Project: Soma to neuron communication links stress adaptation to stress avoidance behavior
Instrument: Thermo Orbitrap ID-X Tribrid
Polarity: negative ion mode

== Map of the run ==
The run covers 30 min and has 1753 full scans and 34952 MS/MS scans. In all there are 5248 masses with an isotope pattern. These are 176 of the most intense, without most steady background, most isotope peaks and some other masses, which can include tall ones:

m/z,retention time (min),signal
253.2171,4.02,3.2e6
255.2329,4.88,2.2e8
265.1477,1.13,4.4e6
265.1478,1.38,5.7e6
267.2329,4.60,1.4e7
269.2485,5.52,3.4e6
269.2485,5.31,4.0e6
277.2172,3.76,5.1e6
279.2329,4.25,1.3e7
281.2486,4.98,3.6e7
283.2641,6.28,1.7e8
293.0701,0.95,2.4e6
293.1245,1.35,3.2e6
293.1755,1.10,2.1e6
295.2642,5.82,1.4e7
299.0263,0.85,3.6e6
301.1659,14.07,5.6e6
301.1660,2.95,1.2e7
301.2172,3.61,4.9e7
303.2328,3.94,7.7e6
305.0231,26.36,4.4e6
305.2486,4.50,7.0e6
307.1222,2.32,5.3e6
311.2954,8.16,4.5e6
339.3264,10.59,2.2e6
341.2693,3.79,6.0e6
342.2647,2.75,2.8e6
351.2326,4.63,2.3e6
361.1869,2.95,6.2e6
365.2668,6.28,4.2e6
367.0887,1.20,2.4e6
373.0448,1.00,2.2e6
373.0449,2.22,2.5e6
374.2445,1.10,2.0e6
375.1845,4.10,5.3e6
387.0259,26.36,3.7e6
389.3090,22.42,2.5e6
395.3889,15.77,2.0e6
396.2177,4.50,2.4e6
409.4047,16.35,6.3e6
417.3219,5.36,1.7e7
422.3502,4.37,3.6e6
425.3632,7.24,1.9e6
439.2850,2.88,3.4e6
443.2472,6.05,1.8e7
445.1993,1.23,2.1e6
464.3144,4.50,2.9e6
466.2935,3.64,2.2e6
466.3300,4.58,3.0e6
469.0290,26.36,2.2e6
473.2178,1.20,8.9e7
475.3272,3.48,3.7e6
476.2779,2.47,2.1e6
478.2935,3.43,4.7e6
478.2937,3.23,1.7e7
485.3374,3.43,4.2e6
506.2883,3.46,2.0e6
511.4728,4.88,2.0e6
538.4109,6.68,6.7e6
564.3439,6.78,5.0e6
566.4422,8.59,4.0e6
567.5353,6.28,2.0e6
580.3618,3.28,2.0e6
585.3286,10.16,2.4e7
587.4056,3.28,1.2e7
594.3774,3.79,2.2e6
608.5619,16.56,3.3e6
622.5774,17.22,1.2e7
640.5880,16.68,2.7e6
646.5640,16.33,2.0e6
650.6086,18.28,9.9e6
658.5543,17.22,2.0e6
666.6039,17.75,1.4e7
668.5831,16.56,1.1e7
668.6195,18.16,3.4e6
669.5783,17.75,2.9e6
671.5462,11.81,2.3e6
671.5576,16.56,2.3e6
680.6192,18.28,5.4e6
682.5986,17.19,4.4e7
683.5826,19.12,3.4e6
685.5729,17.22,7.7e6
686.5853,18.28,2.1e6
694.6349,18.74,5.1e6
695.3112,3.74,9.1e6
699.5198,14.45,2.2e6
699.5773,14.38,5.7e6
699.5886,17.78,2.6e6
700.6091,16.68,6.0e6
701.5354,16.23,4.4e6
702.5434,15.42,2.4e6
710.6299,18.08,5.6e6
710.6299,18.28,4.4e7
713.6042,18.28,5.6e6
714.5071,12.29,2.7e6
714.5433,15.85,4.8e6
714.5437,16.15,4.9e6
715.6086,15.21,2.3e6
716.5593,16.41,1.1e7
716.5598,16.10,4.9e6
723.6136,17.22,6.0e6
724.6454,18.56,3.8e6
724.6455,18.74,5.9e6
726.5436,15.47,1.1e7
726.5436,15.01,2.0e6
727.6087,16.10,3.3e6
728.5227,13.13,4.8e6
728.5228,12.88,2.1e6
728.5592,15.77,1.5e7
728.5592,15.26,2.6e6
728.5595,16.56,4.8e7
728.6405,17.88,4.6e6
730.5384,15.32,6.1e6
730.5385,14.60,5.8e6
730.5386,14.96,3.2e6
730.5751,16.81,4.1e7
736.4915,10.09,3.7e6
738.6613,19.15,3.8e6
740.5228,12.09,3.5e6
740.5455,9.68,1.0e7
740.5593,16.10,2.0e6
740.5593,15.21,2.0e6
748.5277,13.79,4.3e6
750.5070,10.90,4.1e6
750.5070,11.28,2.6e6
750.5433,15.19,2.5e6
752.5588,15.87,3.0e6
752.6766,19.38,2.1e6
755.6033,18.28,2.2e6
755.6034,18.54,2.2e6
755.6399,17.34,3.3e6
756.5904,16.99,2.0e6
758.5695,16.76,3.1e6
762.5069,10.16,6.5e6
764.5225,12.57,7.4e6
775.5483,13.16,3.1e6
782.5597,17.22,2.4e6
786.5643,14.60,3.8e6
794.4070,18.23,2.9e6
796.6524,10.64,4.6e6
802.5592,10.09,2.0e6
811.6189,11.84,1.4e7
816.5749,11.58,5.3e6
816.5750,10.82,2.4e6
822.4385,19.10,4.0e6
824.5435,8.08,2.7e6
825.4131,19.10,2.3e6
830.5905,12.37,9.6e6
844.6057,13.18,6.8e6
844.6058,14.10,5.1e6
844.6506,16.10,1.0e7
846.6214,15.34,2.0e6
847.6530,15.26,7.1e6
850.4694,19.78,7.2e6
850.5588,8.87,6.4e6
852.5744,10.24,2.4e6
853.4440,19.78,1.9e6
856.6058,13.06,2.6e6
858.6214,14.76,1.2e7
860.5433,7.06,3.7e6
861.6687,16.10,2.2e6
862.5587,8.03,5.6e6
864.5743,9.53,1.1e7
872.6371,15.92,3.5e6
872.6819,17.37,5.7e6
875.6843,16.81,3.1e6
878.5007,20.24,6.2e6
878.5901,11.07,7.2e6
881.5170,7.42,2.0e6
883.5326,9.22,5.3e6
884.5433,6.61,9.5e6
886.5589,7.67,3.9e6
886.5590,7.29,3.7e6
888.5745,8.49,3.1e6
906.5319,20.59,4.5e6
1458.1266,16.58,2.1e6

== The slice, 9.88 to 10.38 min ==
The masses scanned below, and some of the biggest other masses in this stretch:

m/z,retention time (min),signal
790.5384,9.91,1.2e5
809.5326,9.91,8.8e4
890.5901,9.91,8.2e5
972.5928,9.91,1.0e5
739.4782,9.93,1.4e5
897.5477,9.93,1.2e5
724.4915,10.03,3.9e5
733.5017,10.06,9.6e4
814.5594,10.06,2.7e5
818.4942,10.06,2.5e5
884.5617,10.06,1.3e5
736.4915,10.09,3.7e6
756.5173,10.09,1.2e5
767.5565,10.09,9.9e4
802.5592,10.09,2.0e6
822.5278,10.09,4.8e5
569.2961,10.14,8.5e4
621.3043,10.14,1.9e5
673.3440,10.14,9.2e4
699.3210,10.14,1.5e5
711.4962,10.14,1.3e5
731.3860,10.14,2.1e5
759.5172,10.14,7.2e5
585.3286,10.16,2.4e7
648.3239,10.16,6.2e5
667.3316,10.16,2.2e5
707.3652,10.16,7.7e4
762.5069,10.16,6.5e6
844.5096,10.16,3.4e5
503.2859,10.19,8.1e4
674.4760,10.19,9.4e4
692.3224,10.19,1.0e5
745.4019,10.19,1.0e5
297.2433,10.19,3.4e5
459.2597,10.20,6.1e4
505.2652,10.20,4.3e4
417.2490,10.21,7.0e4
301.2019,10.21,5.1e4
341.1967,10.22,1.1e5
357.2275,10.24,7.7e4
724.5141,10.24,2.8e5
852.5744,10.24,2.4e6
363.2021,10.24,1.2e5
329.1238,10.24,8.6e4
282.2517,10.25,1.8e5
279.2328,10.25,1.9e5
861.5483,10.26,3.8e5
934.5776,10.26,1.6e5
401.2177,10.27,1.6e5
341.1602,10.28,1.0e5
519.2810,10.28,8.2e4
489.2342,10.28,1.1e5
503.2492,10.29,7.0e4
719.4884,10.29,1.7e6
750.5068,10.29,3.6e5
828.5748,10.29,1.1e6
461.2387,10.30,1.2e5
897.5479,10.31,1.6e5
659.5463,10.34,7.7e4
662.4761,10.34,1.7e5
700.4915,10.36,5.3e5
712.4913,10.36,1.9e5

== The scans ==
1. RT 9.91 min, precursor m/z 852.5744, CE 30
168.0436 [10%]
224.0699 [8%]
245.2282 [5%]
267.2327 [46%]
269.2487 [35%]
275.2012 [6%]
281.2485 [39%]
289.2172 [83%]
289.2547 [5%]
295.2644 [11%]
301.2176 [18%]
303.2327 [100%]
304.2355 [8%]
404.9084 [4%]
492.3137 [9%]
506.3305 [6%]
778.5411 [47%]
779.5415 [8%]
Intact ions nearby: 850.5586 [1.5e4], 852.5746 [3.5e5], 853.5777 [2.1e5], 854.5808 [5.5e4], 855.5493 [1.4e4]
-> Lipid: PC 37:5 (C45H80NO8P, [M+CH3COO]-).
Annotated peaks: 778.5411 C44H77NO8P- (C3H6O2 lost); 303.2327 C20H31O2-; 301.2176 C20H29O2-; 295.2644 C19H35O2-; 289.2172 C19H29O2-; 281.2485 C18H33O2-; 275.2012 C18H27O2-; 269.2487 C17H33O2-; 267.2327 C17H31O2-; 245.2282 C18H29-; 224.0699 C7H15NO5P-; 168.0436 C4H11NO4P-

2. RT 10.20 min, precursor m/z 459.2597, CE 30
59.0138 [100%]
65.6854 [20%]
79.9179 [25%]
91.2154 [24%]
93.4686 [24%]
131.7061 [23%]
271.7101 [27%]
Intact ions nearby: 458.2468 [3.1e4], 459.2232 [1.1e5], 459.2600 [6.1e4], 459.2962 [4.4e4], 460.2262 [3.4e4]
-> Best ion formula, uncertain: C23H39O9-. A better scan would help confirm this. Much of the strong signal is not assigned to this ion. The spectrum may be mixed.

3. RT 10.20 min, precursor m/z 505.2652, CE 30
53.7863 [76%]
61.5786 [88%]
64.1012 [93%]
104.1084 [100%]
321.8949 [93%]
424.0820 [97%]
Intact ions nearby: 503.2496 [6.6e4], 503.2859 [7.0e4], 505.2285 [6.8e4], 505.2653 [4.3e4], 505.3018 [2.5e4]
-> Best ion formula, uncertain: C24H41O11-. Another ion of the same compound would help confirm this. Much of the strong signal is not assigned to this ion. The spectrum may be mixed.

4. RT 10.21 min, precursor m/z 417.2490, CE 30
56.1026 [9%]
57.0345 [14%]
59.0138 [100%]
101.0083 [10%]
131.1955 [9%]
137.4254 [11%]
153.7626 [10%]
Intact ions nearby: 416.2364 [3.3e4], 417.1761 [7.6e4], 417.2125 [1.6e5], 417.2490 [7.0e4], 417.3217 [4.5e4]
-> Best ion formula, uncertain: C21H37O8-. (p = 0.72) The spectrum may be mixed.
Annotated peaks: 59.0138 C2H3O2-; 57.0345 C3H5O-

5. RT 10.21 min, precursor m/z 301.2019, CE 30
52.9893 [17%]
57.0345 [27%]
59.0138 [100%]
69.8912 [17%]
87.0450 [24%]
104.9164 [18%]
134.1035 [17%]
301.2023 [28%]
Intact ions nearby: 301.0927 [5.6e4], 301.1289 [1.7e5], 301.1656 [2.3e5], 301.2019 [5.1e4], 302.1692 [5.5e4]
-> Best ion formula, uncertain: C16H29O5-. (p = 0.80) The spectrum may be mixed.
Annotated peaks: 301.2023 precursor; 87.0450 C4H7O2-; 59.0138 C2H3O2-; 57.0345 C3H5O-

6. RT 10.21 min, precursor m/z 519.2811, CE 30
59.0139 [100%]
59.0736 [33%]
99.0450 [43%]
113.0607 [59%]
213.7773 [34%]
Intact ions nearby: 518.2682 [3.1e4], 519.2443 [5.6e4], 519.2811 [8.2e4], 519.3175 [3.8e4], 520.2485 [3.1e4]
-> Best ion formula, uncertain: C25H43O11-. A better scan would help confirm this. (p = 0.82) The spectrum may be mixed.
Annotated peaks: 113.0607 C6H9O2-; 99.0450 C5H7O2-; 59.0139 C2H3O2-

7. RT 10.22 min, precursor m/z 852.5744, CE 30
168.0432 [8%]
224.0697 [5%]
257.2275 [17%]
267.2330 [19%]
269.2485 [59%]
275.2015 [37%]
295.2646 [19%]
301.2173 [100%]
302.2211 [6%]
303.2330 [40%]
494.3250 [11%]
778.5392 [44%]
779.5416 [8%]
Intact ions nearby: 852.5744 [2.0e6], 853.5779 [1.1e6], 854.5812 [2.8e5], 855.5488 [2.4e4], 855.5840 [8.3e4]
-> [M+CH3COO]- of PC 17:0_20:5, C45H80NO8P (rule-based lipid annotation).
Annotated peaks: 778.5392 C44H77NO8P- (C3H6O2 lost); 494.3250 C24H49NO7P-; 303.2330 C20H31O2-; 301.2173 C20H29O2-; 295.2646 C19H35O2-; 275.2015 C18H27O2-; 269.2485 C17H33O2-; 267.2330 C17H31O2-; 257.2275 C19H29-; 224.0697 C7H15NO5P-; 168.0432 C4H11NO4P-

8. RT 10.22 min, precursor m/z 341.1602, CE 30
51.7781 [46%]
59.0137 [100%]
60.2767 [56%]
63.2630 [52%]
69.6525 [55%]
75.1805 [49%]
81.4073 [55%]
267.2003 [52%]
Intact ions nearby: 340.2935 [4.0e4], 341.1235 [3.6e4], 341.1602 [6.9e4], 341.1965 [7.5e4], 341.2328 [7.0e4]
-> The ion is C17H25O7-. A better scan would help confirm this. Much of the strong signal is not assigned to this ion. The spectrum may be mixed.

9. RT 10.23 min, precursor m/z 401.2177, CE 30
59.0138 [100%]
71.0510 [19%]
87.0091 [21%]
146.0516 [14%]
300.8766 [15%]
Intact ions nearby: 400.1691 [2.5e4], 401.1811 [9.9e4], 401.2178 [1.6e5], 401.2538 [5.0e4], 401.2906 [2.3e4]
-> Best ion formula, uncertain: C20H33O8-. (p = 0.89) The spectrum may be mixed.
Annotated peaks: 87.0091 C3H3O3-; 71.0510 C4H7O-; 59.0138 C2H3O2-

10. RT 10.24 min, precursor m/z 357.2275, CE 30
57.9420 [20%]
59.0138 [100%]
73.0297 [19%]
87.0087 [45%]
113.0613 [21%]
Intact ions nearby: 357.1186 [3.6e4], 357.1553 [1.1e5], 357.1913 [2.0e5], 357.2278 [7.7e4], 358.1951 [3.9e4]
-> Best ion formula, uncertain: C19H33O6-. (p = 0.72) The spectrum may be mixed.
Annotated peaks: 113.0613 C6H9O2-; 87.0087 C3H3O3-; 73.0297 C3H5O2-; 59.0138 C2H3O2-

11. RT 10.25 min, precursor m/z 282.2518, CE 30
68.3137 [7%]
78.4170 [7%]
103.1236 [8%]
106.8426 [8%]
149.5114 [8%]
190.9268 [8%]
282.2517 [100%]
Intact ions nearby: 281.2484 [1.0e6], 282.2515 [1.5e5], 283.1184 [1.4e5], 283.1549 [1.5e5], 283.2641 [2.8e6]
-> Best ion formula, uncertain: C18H33O2-. What was isolated is the M+1 isotope of that ion.

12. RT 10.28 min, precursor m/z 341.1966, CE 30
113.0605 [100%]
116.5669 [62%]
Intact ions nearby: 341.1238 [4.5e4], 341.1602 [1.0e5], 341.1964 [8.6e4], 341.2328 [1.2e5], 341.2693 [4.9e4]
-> Best ion formula, uncertain: C18H29O6-. A better scan would help confirm this. (p = 0.83) The spectrum may be mixed.
Annotated peaks: 113.0605 C6H9O2-

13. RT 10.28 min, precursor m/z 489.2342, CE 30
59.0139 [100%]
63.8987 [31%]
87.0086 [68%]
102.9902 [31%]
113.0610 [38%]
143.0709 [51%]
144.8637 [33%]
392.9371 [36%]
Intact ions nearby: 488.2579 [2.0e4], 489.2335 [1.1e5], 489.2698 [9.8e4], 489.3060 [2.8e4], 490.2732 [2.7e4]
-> Best ion formula, uncertain: C23H37O11-. A better scan would help confirm this. (p = 0.76) The spectrum may be mixed.
Annotated peaks: 143.0709 C7H11O3-; 113.0610 C6H9O2-; 87.0086 C3H3O3-; 59.0139 C2H3O2-

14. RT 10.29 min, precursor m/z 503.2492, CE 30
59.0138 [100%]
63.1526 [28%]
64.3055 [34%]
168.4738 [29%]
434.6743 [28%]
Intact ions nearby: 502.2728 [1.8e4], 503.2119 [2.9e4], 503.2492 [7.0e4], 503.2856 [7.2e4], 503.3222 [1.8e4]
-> Best ion formula, uncertain: C24H39O11-. Another ion of the same compound would help confirm this. The spectrum may be mixed.

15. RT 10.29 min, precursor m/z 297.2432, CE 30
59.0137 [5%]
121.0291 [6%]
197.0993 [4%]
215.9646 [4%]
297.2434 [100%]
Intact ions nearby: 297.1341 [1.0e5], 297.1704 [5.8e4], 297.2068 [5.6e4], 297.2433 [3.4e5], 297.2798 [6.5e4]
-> The ion is C18H33O3-. The spectrum may be mixed.

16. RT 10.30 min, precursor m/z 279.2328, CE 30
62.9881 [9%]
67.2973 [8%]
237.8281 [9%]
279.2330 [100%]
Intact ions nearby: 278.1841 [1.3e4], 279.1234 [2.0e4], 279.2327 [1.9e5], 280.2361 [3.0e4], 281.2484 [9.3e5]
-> The ion is C18H31O2-. Possibly formed in the source.

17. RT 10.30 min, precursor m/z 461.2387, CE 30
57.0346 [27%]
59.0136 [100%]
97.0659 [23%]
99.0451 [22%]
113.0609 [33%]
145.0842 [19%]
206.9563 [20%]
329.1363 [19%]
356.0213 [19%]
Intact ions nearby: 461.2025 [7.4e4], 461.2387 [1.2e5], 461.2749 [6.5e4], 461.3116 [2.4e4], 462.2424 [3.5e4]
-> Best ion formula, uncertain: C22H37O10-. (p = 0.81) The spectrum may be mixed.
Annotated peaks: 113.0609 C6H9O2-; 99.0451 C5H7O2-; 97.0659 C6H9O-; 59.0136 C2H3O2-; 57.0346 C3H5O-

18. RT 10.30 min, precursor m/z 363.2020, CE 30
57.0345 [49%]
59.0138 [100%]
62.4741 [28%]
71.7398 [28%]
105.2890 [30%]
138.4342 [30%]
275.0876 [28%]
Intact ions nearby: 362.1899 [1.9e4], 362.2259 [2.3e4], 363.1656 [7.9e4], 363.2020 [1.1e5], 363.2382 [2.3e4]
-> The ion is C17H31O8-. (p = 0.97) The spectrum may be mixed.
Annotated peaks: 59.0138 C2H3O2-; 57.0345 C3H5O-

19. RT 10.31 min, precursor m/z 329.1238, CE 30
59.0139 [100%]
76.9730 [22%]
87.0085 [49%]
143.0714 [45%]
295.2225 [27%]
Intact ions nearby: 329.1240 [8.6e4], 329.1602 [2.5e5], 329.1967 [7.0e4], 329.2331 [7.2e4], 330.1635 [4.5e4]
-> The ion is C15H21O8-. A better scan would help confirm this. (p = 0.96) The spectrum may be mixed.
Annotated peaks: 143.0714 C7H11O3-; 87.0085 C3H3O3-; 59.0139 C2H3O2-

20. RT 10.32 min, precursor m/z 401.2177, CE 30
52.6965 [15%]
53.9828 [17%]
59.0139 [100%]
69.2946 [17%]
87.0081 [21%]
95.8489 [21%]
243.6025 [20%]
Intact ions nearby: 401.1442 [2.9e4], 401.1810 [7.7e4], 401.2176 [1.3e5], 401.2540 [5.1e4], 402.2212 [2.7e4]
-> The ion is C20H33O8-. (p = 1.00) The spectrum may be mixed.
Annotated peaks: 87.0081 C3H3O3-; 59.0139 C2H3O2-

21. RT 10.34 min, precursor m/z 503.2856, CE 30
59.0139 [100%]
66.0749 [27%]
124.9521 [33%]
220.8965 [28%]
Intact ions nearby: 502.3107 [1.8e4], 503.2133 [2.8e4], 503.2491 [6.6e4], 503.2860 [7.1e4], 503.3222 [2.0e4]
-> Best ion formula, uncertain: C25H43O10-. Another ion of the same compound would help confirm this. (p = 0.77) The spectrum may be mixed.
Annotated peaks: 59.0139 C2H3O2-

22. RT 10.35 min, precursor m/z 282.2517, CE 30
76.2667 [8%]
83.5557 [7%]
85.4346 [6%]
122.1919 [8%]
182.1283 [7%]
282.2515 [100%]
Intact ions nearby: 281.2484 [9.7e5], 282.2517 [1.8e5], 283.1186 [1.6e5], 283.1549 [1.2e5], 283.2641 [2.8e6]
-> Best ion formula, uncertain: C18H33O2-. What was isolated is the M+1 isotope of that ion.

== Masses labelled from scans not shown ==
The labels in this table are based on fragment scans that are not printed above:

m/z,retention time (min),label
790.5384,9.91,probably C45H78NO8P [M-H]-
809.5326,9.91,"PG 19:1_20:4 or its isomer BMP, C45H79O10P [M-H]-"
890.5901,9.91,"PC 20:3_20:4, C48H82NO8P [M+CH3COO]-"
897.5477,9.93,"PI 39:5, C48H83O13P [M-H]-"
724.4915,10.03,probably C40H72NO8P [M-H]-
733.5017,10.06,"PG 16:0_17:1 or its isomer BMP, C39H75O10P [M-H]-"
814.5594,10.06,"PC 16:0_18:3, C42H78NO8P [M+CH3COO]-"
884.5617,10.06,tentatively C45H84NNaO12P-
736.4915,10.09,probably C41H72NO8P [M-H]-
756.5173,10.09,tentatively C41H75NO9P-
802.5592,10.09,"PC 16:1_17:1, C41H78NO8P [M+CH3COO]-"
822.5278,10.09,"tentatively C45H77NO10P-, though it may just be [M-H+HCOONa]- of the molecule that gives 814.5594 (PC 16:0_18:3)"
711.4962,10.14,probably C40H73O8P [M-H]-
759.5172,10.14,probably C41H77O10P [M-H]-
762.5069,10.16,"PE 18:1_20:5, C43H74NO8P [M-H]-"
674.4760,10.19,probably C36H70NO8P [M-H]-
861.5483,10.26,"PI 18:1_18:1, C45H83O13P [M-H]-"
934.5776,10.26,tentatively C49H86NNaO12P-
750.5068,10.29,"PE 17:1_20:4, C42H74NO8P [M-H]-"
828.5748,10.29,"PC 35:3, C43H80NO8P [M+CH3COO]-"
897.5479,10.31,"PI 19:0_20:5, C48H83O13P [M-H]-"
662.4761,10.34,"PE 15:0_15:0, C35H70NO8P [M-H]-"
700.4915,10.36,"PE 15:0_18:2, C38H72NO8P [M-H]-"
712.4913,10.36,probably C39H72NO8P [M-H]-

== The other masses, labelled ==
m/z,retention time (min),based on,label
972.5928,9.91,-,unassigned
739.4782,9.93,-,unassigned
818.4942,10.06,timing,probably [M-H+CH3COONa]- of the molecule that gives 736.4915 (C41H72NO8P)
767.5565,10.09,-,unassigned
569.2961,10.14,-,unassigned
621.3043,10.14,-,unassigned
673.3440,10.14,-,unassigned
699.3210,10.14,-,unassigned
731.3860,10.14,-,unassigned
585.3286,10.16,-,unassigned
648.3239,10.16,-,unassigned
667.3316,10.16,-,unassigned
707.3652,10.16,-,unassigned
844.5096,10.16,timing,probably [M-H+CH3COONa]- of the molecule that gives 762.5069 (PE 18:1_20:5)
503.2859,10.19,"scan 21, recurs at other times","tentatively C25H43O10- (the spectrum may be mixed) (perhaps background, or a peak's tail)"
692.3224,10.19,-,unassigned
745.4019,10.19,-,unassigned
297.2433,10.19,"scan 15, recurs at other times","probably C18H33O3- (the spectrum may be mixed) (perhaps background, or a peak's tail)"
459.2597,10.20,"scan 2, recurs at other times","tentatively C23H39O9- (the spectrum may be mixed) (perhaps background, or a peak's tail)"
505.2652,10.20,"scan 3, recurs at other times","tentatively C24H41O11- (the spectrum may be mixed) (perhaps background, or a peak's tail)"
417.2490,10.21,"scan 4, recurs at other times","tentatively C21H37O8- (the spectrum may be mixed) (perhaps background, or a peak's tail)"
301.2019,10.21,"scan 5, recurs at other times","tentatively C16H29O5- (the spectrum may be mixed) (perhaps background, or a peak's tail)"
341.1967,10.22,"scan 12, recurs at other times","tentatively C18H29O6- (the spectrum may be mixed) (perhaps background, or a peak's tail)"
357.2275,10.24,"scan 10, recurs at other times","tentatively C19H33O6- (the spectrum may be mixed) (perhaps background, or a peak's tail)"
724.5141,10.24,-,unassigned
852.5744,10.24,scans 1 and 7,"PC 37:5, C45H80NO8P [M+CH3COO]-"
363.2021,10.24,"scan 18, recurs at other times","C17H31O8- (the spectrum may be mixed) (perhaps background, or a peak's tail)"
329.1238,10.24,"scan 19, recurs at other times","probably C15H21O8- (the spectrum may be mixed) (perhaps background, or a peak's tail)"
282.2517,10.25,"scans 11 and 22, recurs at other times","perhaps an isotope peak of C18H33O2- (perhaps background, or a peak's tail)"
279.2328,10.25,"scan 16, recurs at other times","probably C18H31O2- (perhaps background, or a peak's tail)"
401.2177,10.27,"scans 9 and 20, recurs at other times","tentatively C20H33O8- (the spectrum may be mixed) (perhaps background, or a peak's tail)"
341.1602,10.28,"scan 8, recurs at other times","probably C17H25O7- (the spectrum may be mixed) (perhaps background, or a peak's tail)"
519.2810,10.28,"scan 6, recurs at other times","tentatively C25H43O11- (the spectrum may be mixed) (perhaps background, or a peak's tail)"
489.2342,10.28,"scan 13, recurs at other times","tentatively C23H37O11- (the spectrum may be mixed) (perhaps background, or a peak's tail)"
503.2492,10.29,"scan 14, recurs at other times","tentatively C24H39O11- (the spectrum may be mixed) (perhaps background, or a peak's tail)"
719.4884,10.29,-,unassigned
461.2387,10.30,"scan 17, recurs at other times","tentatively C22H37O10- (the spectrum may be mixed) (perhaps background, or a peak's tail)"
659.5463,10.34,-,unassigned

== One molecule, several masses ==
- At 10.09 min, 2 masses probably come from one molecule, C41H72NO8P: 736.4915 [M-H]- and 818.4942 [M-H+CH3COONa]-.
- At 10.16 min, 2 masses probably come from one molecule, PE 18:1_20:5 (C43H74NO8P): 762.5069 [M-H]- and 844.5096 [M-H+CH3COONa]-.